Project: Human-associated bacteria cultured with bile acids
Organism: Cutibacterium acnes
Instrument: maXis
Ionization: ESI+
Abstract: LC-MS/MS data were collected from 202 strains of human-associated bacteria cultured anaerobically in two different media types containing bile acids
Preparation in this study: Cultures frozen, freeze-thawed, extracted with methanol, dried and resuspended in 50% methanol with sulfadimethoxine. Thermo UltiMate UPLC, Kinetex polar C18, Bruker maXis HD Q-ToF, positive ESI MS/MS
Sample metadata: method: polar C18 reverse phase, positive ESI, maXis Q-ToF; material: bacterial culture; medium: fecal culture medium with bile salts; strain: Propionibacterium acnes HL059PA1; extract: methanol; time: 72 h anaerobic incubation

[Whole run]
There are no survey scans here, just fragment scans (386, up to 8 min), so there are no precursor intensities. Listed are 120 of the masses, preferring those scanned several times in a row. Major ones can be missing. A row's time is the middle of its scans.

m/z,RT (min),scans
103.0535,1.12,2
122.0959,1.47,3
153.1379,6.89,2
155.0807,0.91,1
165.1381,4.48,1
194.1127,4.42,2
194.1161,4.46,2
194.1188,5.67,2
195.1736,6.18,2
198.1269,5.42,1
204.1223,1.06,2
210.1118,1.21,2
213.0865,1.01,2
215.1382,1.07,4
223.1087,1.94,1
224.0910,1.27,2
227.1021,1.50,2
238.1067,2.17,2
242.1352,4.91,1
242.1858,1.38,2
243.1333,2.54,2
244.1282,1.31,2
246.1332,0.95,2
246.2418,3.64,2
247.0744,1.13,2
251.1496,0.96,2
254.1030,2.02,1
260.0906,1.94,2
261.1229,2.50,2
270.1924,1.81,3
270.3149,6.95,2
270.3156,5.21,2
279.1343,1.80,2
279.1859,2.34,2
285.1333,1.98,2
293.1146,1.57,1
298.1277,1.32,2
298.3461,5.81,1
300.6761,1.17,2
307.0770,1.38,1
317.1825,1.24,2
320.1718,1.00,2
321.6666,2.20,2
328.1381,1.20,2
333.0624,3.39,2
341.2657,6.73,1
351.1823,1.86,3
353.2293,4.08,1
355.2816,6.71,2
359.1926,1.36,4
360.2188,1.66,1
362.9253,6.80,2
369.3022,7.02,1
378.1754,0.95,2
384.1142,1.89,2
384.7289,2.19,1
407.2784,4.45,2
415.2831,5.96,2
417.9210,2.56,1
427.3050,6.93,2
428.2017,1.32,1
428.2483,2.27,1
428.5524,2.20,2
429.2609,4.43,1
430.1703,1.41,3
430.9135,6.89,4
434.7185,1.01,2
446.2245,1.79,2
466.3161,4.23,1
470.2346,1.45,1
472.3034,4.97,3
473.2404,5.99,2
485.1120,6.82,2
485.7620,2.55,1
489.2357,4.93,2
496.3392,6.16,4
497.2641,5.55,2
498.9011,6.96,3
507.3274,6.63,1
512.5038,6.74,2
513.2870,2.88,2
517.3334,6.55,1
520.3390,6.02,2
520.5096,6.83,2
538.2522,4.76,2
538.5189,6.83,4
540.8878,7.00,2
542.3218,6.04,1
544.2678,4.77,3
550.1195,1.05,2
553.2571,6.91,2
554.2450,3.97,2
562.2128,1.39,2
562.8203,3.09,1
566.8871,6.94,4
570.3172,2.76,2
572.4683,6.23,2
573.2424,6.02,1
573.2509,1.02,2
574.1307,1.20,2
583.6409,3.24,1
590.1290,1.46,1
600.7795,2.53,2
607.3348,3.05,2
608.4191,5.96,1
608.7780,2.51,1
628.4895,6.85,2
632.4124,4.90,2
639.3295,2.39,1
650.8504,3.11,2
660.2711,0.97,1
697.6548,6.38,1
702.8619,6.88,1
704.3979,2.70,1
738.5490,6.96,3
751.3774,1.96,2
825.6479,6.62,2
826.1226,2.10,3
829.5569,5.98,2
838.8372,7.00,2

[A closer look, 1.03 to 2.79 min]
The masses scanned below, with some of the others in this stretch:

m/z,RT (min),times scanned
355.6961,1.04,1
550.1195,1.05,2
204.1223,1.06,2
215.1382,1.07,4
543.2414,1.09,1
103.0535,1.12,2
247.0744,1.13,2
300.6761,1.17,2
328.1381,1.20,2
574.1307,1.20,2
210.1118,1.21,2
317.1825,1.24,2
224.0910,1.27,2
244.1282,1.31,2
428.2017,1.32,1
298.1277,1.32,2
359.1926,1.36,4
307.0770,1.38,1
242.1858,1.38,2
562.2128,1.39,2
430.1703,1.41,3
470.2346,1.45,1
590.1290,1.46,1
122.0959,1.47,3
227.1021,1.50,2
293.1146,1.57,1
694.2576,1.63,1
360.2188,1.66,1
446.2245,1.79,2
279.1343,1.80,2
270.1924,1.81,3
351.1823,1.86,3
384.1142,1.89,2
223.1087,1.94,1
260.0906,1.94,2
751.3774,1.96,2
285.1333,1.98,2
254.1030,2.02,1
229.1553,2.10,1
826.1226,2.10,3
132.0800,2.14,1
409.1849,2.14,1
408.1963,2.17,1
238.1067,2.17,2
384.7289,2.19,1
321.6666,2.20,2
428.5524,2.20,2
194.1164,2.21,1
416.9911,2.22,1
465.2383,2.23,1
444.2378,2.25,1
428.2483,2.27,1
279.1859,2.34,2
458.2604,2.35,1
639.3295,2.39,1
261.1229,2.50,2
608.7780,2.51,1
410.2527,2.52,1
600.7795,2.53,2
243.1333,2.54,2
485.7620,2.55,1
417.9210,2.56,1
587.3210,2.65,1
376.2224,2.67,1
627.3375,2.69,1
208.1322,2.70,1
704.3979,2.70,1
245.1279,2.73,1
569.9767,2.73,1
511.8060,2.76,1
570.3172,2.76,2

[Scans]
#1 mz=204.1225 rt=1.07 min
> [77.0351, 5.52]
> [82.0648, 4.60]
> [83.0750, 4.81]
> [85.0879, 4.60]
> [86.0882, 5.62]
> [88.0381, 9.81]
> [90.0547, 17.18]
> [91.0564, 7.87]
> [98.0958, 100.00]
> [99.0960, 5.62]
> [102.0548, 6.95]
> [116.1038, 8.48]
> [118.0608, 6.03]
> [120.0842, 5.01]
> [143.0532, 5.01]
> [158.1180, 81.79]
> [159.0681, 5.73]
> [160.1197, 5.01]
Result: Ion formula C9H18NO4+; adduct and structure open. Estimated probability 1.00. Likely class: Carboxylic acids and derivatives.
Assigned peaks: 82.0648: C5H8N+; 90.0547: C3H8NO2+; 98.0958: C6H12N+; 102.0548: C4H8NO2+; 158.1180: C8H16NO2+

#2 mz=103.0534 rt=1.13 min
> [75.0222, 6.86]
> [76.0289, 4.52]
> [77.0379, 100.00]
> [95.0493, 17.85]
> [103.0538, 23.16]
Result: Ion formula C8H7+; adduct and structure open. Estimated probability 0.99.
Assigned peaks: 77.0379: C6H5+; 103.0538: C8H7+ (precursor)

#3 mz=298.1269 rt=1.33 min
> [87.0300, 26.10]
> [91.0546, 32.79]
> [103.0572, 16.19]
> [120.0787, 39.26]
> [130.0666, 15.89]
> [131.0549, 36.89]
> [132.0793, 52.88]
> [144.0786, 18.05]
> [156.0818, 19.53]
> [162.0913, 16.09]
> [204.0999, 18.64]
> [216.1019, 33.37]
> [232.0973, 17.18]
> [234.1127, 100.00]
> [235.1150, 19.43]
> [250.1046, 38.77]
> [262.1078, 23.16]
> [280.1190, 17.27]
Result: Ion C14H20NO6+, likely [M+H]+ of C14H19NO6; structure open. Estimated probability 0.92.
Assigned peaks: 91.0546: C7H7+; 162.0913: C10H12NO+; 216.1019: C13H14NO2+; 232.0973: C13H14NO3+; 234.1127: C13H16NO3+; 262.1078: C14H16NO4+; 280.1190: C14H18NO5+
Possible structures for C14H19NO6 [M+H]+ (probability): O=C(O)C(Cc1ccccc1)NCC(=O)C(O)C(O)CO: 0.22; O=C(O)C(Cc1ccccc1)NCC1(O)OCC(O)C1O: 0.10; O=CC(NC(Cc1ccccc1)C(=O)O)C(O)C(O)CO (in silico): 0.03; none of these: 0.65

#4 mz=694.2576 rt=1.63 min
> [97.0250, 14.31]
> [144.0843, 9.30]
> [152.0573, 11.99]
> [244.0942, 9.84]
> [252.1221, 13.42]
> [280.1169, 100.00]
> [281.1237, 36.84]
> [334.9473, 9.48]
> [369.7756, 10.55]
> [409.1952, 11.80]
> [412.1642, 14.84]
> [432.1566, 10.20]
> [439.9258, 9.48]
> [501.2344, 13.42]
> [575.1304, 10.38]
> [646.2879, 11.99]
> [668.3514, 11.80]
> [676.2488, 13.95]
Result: Best formula C29H37F2N9O7S as [M+H]+; not identified further.
Assigned peaks: 144.0843: C7H14NS+; 575.1304: C25H23F2N5O7S+•; 646.2879: C29H38F2N9O6+; 676.2488: C29H36F2N9O6S+

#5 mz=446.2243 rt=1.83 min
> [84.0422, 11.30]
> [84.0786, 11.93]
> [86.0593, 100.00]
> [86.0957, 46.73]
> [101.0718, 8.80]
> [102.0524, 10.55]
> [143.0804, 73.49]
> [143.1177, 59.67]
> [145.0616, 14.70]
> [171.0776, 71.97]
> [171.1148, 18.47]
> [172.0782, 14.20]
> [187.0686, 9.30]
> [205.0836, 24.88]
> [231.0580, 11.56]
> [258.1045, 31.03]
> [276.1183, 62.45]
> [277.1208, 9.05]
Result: Ion C18H32N5O8+, likely [M+H]+ of C18H31N5O8; structure open. Estimated probability 0.94.
Assigned peaks: 86.0593: C4H8NO+; 86.0957: C5H12N+; 101.0718: C4H9N2O+; 143.1177: C7H15N2O+; 145.0616: C5H9N2O3+; 205.0836: C10H11N3O2+•; 258.1045: C5H16N5O7+; 276.1183: C10H18N3O6+
Possible structures for C18H31N5O8 [M+H]+ (probability): CC(C)CC(NC(=O)CN)C(=O)N1CC(O)CC1C(=O)NCC(=O)NC(CO)C(=O)O (in silico): 0.07; CCC(C)C(NC(=O)CN)C(=O)N1CC(O)CC1C(=O)NCC(=O)NC(CO)C(=O)O (in silico): 0.04; none of these: 0.89

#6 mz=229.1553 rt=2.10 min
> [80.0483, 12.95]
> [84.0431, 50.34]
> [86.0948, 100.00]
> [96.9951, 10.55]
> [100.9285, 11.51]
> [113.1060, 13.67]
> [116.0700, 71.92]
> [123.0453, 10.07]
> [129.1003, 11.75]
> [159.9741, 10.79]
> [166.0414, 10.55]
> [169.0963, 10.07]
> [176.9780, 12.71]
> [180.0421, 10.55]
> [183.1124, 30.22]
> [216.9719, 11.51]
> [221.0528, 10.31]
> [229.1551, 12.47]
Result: Ion formula C11H21N2O3+; adduct and structure open. This scan alone may not settle the call.

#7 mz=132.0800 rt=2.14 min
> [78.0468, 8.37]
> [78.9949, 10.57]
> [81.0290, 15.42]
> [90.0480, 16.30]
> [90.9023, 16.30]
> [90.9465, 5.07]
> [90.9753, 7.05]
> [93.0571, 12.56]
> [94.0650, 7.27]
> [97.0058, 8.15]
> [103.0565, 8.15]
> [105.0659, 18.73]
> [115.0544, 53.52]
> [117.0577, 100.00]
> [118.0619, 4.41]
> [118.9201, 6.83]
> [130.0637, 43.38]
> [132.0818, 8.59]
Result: Ion formula C9H10N+; adduct and structure open. This scan alone may not settle the call. Estimated probability 0.93.
Assigned peaks: 93.0571: C6H7N+•; 94.0650: C6H8N+; 115.0544: C9H7+; 117.0577: C8H7N+•; 132.0818: C9H10N+ (precursor)

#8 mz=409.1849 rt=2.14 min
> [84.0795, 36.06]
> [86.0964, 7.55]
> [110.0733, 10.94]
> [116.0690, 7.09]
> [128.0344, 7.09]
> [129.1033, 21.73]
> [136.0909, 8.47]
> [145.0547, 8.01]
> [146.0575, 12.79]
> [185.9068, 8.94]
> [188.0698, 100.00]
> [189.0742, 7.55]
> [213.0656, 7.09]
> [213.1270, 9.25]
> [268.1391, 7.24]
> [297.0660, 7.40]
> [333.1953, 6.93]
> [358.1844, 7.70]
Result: Ion C22H25N4O4+, likely [M+H]+ of C22H24N4O4; structure open. This scan alone may not settle the call. Estimated probability 0.74.
Assigned peaks: 86.0964: C5H12N+; 128.0344: C5H6NO3+; 188.0698: C11H10NO2+; 213.0656: C12H9N2O2+; 213.1270: C15H17O+

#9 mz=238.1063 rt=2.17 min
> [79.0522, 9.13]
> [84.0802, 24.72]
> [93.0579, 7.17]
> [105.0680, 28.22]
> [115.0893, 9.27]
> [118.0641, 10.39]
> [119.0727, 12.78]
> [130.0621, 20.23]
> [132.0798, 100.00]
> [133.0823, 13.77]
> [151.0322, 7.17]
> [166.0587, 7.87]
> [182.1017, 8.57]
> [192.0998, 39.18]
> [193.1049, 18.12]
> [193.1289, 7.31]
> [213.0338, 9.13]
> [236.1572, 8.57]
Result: Tentatively 2-[(2-methoxyacetyl)amino]-3-phenylpropanoic acid, COCC(=O)NC(Cc1ccccc1)C(=O)O or a related isomer (C12H15NO4, [M+H]+). Estimated probability 0.50. Likely class: Carboxylic acids and derivatives. This scan alone may not settle the call.
Assigned peaks: 84.0802: C5H10N+; 119.0727: C8H9N+•; 132.0798: C9H10N+
Possible structures for C12H15NO4 [M+H]+ (probability): 2-[(2-methoxyacetyl)amino]-3-phenylpropanoic acid, COCC(=O)NC(Cc1ccccc1)C(=O)O: 0.30; N-lactoyl-phenylalanine, CC(O)C(=O)NC(Cc1ccccc1)C(=O)O: 0.04; none of these: 0.66

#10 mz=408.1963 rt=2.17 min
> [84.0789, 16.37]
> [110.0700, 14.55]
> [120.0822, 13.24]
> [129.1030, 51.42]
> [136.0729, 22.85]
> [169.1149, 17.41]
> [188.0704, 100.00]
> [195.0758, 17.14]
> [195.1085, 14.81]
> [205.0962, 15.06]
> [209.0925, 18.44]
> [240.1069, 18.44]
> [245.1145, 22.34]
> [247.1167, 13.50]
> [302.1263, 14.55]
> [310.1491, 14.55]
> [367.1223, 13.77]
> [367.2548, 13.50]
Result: Small ions: 129.1030 C6H13N2O+. No confident formula. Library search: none.

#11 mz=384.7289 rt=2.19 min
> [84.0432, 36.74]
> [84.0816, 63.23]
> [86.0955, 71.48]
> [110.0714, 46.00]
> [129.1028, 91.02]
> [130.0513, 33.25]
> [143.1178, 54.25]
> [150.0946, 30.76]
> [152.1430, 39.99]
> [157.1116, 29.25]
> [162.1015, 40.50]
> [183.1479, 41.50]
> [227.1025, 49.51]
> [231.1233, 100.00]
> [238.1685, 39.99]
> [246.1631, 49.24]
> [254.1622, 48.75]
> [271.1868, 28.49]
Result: Small ions: 152.1430 C10H18N+, 129.1028 C6H13N2O+, 86.0955 C5H12N+, 84.0816 C5H10N+. No confident formula. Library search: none.

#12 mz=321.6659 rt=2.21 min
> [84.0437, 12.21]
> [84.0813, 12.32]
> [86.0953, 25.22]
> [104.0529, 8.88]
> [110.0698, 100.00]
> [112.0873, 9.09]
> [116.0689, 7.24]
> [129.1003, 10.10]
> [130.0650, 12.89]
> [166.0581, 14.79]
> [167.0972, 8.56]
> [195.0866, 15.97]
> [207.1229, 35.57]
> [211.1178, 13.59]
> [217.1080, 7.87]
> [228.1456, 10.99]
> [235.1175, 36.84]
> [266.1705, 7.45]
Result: Small ions: 84.0813 C5H10N+, 84.0437 C4H6NO+. No confident formula. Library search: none.

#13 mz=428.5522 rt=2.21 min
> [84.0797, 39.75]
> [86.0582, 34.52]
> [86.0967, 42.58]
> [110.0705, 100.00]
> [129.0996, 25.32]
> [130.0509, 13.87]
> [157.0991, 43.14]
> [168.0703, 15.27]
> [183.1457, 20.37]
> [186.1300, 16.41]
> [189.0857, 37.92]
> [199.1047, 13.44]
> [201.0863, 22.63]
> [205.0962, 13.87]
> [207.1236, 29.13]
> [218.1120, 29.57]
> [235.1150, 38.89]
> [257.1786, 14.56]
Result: Small ions: 110.0705 C5H8N3+, 86.0967 C5H12N+. No confident formula. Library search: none.

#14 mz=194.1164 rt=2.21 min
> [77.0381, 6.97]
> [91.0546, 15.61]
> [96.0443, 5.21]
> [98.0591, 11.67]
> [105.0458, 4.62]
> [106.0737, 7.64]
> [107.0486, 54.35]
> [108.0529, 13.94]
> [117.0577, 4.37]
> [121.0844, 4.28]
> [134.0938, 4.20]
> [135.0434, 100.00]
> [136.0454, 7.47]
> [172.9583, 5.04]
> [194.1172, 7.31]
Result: Ion C11H16NO2+, likely [M+H]+ of C11H15NO2; structure open. Estimated probability 0.84.
Assigned peaks: 77.0381: C6H5+; 91.0546: C7H7+; 96.0443: C5H6NO+; 98.0591: C5H8NO+; 107.0486: C7H7O+; 135.0434: C8H7O2+; 194.1172: C11H16NO2+ (precursor)

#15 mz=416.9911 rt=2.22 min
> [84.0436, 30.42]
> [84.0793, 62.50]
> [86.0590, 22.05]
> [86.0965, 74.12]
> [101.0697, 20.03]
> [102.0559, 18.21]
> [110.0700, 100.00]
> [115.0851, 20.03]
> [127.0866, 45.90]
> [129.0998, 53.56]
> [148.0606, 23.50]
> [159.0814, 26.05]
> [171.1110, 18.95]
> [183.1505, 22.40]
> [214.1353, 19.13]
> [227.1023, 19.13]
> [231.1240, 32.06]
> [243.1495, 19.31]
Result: Small ions: 102.0559 C4H8NO2+, 86.0965 C5H12N+, 84.0436 C4H6NO+. No confident formula. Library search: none.

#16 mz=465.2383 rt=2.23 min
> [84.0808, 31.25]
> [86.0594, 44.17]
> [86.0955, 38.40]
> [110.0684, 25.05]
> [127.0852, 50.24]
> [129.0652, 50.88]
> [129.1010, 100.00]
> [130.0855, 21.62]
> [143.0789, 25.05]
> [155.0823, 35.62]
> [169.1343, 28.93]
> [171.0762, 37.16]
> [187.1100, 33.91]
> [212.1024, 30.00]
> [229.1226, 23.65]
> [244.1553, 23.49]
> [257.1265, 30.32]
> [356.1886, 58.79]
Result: Small ions: 171.0762 C7H11N2O3+, 169.1343 C9H17N2O+, 129.0652 C5H9N2O2+, 86.0955 C5H12N+, 86.0594 C4H8NO+, 84.0808 C5H10N+. No confident formula. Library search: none.

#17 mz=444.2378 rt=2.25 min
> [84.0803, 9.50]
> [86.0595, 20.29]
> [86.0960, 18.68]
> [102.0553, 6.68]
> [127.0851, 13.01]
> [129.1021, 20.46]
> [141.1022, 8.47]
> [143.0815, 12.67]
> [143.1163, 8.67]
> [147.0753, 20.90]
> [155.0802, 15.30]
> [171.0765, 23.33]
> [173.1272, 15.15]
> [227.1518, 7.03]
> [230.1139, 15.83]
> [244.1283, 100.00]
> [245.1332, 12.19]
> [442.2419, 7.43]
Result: Small ions: 143.0815 C6H11N2O2+, 102.0553 C4H8NO2+, 86.0960 C5H12N+, 86.0595 C4H8NO+, 84.0803 C5H10N+. No confident formula. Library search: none.

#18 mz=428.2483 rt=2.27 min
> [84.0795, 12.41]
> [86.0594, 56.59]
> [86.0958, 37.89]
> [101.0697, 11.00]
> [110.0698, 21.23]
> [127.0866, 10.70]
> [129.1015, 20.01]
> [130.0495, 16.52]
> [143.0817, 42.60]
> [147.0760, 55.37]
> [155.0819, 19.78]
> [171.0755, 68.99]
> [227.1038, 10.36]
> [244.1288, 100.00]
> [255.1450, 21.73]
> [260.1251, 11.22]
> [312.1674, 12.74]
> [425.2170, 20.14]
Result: Ion C19H34N5O6+, likely [M+H]+ of C19H33N5O6; structure open. Estimated probability 0.88. Likely class: Polypeptides. This scan alone may not settle the call.
Assigned peaks: 86.0594: C4H8NO+; 86.0958: C5H12N+; 127.0866: C6H11N2O+; 129.1015: C6H13N2O+; 130.0495: C5H8NO3+; 143.0817: C6H11N2O2+; 147.0760: C5H11N2O3+; 155.0819: C7H11N2O2+; 171.0755: C7H11N2O3+; 227.1038: C10H15N2O4+; 244.1288: C10H18N3O4+; 255.1450: C11H19N4O3+; 312.1674: C13H22N5O4+
Possible structures for C19H33N5O6 [M+H]+ (probability): CCC(C)C(NC(=O)C(C)N)C(=O)N1CCCC1C(=O)NC(CCC(N)=O)C(=O)O (in silico): 0.11; CC(C)CC(NC(=O)C(C)N)C(=O)N1CCCC1C(=O)NC(CCC(N)=O)C(=O)O (in silico): 0.07; none of these: 0.82

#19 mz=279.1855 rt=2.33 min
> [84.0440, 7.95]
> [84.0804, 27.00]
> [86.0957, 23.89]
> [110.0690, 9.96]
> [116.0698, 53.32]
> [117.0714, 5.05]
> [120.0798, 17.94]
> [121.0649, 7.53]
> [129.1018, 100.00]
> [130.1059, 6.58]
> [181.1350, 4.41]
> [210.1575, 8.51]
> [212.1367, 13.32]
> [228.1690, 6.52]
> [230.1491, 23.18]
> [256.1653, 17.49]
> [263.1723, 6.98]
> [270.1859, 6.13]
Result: Small ions: 120.0798 C8H10N+, 116.0698 C5H10NO2+, 86.0957 C5H12N+, 84.0804 C5H10N+. No confident formula. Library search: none.

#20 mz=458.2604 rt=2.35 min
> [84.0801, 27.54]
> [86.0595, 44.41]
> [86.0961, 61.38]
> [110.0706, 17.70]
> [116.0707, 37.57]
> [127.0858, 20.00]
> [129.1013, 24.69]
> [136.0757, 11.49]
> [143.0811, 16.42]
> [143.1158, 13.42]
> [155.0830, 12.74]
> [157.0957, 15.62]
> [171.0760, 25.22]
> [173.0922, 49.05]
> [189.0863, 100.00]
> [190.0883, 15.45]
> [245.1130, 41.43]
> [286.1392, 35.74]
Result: Ion C20H36N5O7+, likely [M+H]+ of C20H35N5O7; structure open. Estimated probability 0.86. Likely class: Carboxylic acids and derivatives. This scan alone may not settle the call.
Assigned peaks: 84.0801: C5H10N+; 86.0595: C4H8NO+; 86.0961: C5H12N+; 110.0706: C5H8N3+; 116.0707: C5H10NO2+; 127.0858: C6H11N2O+; 136.0757: C8H10NO+; 143.0811: C6H11N2O2+; 171.0760: C7H11N2O3+; 173.0922: C7H13N2O3+; 189.0863: C7H13N2O4+; 245.1130: C10H17N2O5+; 286.1392: C12H20N3O5+

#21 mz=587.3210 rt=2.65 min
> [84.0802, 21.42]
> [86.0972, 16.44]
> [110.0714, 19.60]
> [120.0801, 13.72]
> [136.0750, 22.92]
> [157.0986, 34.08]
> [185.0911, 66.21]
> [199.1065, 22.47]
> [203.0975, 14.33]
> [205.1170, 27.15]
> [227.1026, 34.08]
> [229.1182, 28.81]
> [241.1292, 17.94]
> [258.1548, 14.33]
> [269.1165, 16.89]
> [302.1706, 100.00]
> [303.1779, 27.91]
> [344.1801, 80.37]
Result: Best ion formula, uncertain: C29H43N6O7+. This scan alone may not settle the call. Estimated probability 0.58.
Assigned peaks: 84.0802: C5H10N+; 86.0972: C5H12N+; 110.0714: C5H8N3+; 120.0801: C8H10N+; 136.0750: C8H10NO+; 185.0911: C8H13N2O3+; 229.1182: C10H17N2O4+; 258.1548: C10H20N5O3+; 269.1165: C17H17O3+; 302.1706: C13H24N3O5+; 303.1779: C11H23N6O4+

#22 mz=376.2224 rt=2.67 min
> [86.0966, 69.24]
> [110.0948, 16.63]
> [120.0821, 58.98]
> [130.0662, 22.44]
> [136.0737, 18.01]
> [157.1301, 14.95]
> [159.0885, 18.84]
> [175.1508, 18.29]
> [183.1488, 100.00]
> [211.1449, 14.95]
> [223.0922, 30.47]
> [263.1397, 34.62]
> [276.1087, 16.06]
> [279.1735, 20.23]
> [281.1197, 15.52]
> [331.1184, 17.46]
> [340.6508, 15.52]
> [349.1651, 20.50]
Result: Best ion formula, uncertain: C20H30N3O4+.

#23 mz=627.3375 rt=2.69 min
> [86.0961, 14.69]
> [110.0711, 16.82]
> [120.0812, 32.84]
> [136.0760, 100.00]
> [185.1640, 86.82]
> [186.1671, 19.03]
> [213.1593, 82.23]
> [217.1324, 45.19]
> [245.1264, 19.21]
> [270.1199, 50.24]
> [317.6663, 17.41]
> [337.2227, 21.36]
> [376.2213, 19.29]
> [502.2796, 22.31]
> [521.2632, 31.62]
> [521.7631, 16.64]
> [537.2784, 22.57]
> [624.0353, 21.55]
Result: Small ions: 136.0760 C8H10NO+, 120.0812 C8H10N+, 86.0961 C5H12N+. No confident formula. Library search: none.

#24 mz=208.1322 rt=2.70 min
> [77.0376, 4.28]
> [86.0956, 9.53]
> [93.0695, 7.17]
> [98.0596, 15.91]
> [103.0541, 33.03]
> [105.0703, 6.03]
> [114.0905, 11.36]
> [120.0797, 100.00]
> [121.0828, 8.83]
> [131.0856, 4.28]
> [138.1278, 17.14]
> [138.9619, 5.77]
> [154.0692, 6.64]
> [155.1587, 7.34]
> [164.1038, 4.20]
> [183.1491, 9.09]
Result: Ion formula C12H18NO2+; adduct and structure open.

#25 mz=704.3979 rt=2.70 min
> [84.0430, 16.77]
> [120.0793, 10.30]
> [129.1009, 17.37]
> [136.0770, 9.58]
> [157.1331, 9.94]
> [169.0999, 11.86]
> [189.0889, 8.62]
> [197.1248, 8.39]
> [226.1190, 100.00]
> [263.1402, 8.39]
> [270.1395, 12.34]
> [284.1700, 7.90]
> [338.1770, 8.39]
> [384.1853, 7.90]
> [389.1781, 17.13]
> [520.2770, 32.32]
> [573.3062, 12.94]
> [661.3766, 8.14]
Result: Best ion formula, uncertain: C34H54N7O9+. Estimated probability 0.79.
Assigned peaks: 157.1331: C8H17N2O+; 189.0889: C8H9N6+; 197.1248: C5H17N4O4+; 226.1190: C10H16N3O3+; 263.1402: C14H19N2O3+; 270.1395: C7H20N5O6+; 389.1781: C14H25N6O7+; 520.2770: C25H38N5O7+
Possible structures for C34H53N7O9 [M+H]+ (probability): CC(C)CC(NC(=O)C(Cc1ccc(O)cc1)NC(=O)C(CCC(N)=O)NC(=O)C1CCCN1C(=O)C(CC(C)C)NC(=O)C(C)N)C(=O)O: 0.21; none of these: 0.79

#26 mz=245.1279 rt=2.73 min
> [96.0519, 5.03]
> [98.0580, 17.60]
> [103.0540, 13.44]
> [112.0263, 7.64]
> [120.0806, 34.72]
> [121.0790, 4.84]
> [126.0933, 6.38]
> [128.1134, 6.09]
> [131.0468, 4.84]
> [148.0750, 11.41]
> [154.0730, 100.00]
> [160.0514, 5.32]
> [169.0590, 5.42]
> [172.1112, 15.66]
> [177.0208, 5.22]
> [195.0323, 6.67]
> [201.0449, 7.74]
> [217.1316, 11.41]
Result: Ion C14H17N2O2+, likely [M+H]+ of C14H16N2O2; structure open. Estimated probability 0.84. Likely class: Carboxylic acids and derivatives.
Assigned peaks: 103.0540: C8H7+; 120.0806: C8H10N+; 148.0750: C9H10NO+; 154.0730: C7H10N2O2+•; 172.1112: C12H14N+
Possible structures (probability): cyclo(L-Phe-D-Pro), O=C1NC(Cc2ccccc2)C(=O)N2CCCC12 as [M+H]+: 0.28; Prolylyphenylalanine, O=C(O)C(Cc1ccccc1)NC(=O)C1CCCN1 as [M+H-H2O]+: 0.06; none of these: 0.66

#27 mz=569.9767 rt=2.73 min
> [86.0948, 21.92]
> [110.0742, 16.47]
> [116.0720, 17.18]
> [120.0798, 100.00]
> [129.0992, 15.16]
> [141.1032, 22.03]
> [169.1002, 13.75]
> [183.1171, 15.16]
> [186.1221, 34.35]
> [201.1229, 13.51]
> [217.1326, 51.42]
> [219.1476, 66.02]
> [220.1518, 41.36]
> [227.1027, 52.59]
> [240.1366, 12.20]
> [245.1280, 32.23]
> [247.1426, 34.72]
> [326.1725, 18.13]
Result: No confident formula. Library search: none.

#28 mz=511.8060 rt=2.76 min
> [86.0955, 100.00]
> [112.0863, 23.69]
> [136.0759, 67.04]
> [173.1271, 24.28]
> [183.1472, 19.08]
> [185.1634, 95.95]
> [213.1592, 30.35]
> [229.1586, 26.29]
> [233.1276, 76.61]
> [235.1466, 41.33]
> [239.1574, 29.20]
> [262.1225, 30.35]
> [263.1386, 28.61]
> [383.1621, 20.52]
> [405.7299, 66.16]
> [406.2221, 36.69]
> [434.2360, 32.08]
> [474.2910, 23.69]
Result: Small ions: 136.0759 C8H10NO+, 112.0863 C5H10N3+, 86.0955 C5H12N+. No confident formula. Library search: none.

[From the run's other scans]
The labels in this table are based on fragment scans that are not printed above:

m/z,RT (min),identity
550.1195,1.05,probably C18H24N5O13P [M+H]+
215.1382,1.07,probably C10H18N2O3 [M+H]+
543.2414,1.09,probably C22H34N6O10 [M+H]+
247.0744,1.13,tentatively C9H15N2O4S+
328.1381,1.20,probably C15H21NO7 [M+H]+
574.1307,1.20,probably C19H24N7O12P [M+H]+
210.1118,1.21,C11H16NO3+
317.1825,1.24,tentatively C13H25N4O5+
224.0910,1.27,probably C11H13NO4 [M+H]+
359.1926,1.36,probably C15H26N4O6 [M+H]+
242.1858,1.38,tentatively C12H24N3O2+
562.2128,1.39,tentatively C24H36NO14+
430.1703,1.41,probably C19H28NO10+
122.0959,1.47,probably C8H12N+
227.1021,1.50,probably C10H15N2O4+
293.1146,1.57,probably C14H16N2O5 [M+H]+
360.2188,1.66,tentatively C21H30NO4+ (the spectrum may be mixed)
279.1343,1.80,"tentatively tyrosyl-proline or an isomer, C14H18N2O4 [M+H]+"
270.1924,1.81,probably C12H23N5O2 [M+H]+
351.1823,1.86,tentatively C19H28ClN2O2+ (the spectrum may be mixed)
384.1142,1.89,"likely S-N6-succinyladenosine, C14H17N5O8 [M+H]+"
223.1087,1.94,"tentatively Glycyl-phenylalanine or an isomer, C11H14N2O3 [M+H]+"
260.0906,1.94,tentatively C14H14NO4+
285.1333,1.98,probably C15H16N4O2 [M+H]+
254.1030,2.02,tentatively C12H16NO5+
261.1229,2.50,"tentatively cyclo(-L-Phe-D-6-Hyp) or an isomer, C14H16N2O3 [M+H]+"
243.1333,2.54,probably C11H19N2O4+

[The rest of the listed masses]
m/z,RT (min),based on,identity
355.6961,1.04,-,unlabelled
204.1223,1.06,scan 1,C9H18NO4+
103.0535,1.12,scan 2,C8H7+
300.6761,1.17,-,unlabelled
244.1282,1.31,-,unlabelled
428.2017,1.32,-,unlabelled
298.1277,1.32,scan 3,probably C14H19NO6 [M+H]+
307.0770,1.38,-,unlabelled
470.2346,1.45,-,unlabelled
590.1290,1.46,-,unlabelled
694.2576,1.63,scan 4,probably C29H37F2N9O7S [M+H]+
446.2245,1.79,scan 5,probably C18H31N5O8 [M+H]+
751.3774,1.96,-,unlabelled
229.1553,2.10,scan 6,probably C11H21N2O3+
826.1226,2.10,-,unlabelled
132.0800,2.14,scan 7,probably C9H10N+
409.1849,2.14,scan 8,probably C22H24N4O4 [M+H]+
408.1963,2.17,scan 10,unlabelled
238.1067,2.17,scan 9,"tentatively 2-[(2-methoxyacetyl)amino]-3-phenylpropanoic acid or an isomer, C12H15NO4 [M+H]+"
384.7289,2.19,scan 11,unlabelled
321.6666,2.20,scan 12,unlabelled
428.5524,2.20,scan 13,unlabelled
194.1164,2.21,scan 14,probably C11H15NO2 [M+H]+
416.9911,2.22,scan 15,unlabelled
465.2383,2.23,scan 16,unlabelled
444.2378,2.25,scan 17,unlabelled
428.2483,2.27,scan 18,probably C19H33N5O6 [M+H]+
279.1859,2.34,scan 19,unlabelled
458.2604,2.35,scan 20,probably C20H35N5O7 [M+H]+
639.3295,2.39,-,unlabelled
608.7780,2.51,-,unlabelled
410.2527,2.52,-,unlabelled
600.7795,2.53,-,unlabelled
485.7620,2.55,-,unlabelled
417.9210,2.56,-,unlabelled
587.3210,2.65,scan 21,tentatively C29H43N6O7+
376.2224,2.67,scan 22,tentatively C20H30N3O4+
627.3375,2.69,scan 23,unlabelled
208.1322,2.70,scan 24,probably C12H18NO2+
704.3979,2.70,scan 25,tentatively C34H54N7O9+
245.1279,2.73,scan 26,probably C14H16N2O2 [M+H]+
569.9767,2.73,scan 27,unlabelled
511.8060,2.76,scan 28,unlabelled
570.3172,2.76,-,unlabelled